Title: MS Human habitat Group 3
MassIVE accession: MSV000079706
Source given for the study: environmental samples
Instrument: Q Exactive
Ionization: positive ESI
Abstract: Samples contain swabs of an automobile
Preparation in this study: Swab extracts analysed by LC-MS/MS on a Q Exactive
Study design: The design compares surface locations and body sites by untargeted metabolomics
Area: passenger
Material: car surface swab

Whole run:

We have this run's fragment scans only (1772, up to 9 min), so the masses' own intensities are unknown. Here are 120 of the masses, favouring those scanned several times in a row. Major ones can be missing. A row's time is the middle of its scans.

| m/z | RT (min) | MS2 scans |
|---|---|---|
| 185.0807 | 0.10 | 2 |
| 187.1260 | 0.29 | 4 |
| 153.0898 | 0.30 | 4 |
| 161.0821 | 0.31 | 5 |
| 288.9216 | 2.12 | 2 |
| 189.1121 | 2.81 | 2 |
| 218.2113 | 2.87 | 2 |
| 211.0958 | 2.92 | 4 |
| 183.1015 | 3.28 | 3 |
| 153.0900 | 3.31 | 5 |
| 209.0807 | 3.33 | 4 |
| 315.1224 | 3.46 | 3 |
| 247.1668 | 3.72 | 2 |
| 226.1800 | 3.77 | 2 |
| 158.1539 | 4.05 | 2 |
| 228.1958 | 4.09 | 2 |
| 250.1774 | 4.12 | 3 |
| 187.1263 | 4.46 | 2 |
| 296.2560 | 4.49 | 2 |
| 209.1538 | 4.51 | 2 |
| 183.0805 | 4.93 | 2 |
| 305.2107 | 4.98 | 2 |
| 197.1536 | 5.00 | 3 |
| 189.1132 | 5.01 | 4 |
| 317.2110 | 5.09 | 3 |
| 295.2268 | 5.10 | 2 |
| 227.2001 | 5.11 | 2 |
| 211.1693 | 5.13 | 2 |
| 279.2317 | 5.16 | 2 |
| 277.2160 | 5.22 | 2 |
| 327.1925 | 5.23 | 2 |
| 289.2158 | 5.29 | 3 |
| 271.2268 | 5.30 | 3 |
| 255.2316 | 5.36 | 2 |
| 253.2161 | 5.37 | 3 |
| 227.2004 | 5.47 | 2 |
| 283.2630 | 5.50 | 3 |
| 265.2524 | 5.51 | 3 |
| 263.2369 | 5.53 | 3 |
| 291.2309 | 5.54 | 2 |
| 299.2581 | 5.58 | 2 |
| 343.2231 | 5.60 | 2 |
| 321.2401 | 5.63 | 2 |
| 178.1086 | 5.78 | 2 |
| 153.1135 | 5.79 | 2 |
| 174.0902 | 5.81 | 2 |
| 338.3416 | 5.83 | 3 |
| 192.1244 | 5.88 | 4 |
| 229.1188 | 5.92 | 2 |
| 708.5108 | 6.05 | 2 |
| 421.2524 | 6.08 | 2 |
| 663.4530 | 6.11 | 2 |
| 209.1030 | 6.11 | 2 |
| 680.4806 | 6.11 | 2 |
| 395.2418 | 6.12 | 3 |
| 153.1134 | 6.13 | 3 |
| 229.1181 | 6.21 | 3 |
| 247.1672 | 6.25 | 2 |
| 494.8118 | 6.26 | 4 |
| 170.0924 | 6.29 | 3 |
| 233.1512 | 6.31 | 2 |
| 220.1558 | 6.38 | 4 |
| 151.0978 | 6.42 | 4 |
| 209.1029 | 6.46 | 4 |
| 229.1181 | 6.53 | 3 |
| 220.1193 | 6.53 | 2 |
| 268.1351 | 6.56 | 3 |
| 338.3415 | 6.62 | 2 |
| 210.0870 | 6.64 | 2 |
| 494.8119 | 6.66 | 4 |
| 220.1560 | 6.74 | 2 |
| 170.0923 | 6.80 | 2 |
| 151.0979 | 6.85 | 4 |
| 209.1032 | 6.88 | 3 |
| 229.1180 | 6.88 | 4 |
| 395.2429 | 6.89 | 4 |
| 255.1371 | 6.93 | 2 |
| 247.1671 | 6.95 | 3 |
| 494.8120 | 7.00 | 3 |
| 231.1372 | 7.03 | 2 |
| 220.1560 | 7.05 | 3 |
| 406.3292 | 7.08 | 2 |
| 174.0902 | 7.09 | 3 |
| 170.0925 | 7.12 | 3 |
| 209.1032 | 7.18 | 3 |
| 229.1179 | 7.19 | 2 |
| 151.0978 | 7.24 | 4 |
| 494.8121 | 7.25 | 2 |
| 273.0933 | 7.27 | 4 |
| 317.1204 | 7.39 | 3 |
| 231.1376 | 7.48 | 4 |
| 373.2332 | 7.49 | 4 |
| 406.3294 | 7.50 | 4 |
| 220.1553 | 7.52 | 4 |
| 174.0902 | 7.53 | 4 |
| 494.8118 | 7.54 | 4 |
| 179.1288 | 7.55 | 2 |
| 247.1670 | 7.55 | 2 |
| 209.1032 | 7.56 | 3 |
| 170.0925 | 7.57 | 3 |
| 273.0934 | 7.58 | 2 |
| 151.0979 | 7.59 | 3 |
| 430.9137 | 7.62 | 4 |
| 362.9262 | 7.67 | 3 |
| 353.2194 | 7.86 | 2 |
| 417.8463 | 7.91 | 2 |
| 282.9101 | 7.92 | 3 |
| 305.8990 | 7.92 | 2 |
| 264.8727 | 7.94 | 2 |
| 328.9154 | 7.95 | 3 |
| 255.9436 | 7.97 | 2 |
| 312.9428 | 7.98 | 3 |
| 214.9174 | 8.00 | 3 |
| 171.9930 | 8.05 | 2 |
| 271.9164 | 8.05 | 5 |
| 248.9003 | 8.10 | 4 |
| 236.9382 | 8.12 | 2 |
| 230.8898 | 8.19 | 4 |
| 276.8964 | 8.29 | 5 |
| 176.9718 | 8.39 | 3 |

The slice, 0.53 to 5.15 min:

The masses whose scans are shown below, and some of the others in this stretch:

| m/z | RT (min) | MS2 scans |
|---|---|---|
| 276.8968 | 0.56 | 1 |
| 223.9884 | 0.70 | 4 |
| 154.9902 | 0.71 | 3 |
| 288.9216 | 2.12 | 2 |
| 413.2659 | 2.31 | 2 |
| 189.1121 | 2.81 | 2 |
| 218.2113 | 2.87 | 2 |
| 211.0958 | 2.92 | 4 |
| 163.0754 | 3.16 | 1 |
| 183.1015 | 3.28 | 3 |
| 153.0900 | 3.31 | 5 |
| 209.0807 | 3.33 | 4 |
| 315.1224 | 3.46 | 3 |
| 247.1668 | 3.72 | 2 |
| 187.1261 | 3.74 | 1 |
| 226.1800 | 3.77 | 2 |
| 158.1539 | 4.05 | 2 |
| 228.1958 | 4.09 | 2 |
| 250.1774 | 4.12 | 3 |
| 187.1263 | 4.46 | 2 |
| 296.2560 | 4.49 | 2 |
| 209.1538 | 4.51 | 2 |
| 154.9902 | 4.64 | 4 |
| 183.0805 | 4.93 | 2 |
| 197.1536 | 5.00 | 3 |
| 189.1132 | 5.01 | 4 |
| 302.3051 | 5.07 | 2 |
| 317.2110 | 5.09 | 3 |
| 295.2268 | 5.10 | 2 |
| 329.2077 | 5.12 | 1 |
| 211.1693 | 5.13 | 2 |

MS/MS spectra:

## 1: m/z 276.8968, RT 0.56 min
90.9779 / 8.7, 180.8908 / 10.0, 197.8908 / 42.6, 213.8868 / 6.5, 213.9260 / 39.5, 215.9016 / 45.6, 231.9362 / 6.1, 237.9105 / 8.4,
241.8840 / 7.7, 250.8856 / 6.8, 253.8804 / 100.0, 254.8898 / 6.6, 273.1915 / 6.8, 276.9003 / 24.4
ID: Likely inorganic or metal-containing ion. Confidence 0.80.

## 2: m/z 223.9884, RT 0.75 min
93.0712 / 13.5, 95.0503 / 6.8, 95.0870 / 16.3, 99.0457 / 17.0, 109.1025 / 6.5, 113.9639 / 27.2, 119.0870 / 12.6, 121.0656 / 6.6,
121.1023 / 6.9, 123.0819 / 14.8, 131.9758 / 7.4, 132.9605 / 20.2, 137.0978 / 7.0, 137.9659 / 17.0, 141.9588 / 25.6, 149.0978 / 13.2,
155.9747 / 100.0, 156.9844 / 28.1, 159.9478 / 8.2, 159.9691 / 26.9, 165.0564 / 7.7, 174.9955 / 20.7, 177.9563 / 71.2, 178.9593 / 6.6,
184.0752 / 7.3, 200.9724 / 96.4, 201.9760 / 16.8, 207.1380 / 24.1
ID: Likely inorganic or metal-containing ion. Confidence 0.80.

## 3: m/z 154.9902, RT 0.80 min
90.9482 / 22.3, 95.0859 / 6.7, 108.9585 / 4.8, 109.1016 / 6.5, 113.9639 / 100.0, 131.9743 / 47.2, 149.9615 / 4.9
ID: Likely inorganic or metal-containing ion. Confidence 0.80.

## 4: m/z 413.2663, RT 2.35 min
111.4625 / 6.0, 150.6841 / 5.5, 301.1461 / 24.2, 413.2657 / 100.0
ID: The ion is C24H38NaO4+. This scan alone may not settle the call.

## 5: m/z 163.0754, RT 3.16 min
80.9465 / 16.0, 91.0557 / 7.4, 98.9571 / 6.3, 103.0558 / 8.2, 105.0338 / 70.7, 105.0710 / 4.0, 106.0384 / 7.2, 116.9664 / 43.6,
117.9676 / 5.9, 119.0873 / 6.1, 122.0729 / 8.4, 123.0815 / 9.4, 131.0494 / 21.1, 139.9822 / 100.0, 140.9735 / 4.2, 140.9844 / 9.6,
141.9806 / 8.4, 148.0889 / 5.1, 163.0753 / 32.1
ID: The ion is C10H11O2+. Some main peaks are unassigned, so the spectrum may be mixed.

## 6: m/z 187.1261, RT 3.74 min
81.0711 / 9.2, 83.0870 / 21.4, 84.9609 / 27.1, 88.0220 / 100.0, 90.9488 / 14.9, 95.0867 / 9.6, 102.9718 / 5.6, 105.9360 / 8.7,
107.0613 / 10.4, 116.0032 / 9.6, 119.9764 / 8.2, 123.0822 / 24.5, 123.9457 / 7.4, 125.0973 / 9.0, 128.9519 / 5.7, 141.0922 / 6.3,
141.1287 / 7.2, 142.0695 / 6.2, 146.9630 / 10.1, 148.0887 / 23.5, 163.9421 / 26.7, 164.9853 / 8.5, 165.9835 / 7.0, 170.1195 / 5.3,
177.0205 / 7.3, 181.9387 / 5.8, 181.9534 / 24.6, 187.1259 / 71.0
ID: Tentative composition C9H19N2S+. The call may need more than this one scan.

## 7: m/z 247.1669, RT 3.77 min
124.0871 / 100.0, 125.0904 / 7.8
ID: The ion is C12H19N6+. This scan alone may not settle the call. Confidence 0.95.
Peak formulas, by exact mass:
- m/z 124.0871 C6H10N3+ loss of C6H9N3

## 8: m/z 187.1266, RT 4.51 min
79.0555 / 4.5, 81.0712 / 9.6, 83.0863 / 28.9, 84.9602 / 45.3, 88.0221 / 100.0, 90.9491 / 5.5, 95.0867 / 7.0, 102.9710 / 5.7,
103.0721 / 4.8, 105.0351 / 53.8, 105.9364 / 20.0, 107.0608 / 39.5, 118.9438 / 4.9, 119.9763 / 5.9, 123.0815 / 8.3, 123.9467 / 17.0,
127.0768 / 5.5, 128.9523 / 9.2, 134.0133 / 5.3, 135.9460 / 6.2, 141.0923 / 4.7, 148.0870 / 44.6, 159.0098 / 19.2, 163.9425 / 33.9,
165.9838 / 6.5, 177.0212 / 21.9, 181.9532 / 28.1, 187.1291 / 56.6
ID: Low-mass fragments fit 95.0867 C7H11+, 83.0863 C6H11+.

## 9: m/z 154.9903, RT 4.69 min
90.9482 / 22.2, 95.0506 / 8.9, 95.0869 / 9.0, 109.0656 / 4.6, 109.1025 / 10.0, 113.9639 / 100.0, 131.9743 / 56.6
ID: Reads as iron adduct ion (FeC4H7N2O+). Confidence 0.92.

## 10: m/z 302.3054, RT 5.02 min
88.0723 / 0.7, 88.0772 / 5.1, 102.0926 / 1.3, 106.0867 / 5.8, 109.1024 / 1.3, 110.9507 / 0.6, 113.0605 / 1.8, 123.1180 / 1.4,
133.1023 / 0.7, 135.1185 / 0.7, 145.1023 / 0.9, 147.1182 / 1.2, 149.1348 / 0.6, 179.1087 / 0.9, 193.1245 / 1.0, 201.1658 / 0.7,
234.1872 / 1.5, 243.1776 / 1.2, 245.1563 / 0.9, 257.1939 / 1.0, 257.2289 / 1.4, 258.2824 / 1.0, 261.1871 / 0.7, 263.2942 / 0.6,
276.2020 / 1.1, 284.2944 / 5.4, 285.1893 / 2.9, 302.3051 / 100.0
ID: Likely formula C18H39NO2 ([M+H]+, ion C18H40NO2+).

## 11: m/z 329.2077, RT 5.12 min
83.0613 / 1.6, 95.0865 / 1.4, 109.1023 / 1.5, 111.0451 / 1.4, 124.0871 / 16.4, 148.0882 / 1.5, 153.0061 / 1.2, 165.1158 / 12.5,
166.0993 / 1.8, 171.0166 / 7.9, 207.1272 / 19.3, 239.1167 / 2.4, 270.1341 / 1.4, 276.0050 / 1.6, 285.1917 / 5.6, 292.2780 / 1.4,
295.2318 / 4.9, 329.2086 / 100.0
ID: Low-mass fragments fit 124.0871 C6H10N3+, 111.0451 C6H7O2+, 109.1023 C8H13+, 95.0865 C7H11+, 83.0613 C4H7N2+.

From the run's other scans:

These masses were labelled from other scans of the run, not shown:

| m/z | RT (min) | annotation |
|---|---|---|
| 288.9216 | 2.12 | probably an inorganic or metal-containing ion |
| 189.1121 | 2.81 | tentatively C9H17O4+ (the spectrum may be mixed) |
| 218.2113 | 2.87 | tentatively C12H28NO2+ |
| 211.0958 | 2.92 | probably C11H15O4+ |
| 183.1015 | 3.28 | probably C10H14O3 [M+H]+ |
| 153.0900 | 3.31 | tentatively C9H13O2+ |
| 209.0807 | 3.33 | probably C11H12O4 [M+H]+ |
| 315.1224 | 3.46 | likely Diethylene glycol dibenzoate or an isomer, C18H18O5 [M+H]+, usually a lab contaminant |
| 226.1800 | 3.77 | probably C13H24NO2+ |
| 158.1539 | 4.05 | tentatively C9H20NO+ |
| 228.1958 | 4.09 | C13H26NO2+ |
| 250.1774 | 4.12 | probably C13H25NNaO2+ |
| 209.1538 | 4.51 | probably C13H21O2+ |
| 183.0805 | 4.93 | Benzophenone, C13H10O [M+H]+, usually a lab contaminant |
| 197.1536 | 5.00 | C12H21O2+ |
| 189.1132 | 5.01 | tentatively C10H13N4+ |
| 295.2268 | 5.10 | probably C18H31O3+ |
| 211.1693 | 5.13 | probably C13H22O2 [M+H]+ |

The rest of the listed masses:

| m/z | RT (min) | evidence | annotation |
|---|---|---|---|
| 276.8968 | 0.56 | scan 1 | probably an inorganic or metal-containing ion |
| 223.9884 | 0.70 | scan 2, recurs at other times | probably an inorganic or metal-containing ion (perhaps background, or a peak's tail) |
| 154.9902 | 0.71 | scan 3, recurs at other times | probably an inorganic or metal-containing ion (perhaps background, or a peak's tail) |
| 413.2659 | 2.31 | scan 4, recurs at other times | probably C24H38NaO4+ (perhaps background, or a peak's tail) |
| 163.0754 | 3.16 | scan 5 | probably C10H11O2+ (the spectrum may be mixed) |
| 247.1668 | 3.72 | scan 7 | probably C12H19N6+ |
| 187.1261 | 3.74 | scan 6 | tentatively C9H19N2S+ |
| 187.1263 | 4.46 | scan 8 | unlabelled |
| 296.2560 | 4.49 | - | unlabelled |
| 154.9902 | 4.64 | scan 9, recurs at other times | probably an iron adduct ion (perhaps background, or a peak's tail) |
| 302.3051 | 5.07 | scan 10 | probably C18H39NO2 [M+H]+ |
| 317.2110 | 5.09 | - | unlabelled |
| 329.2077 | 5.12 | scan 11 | unlabelled |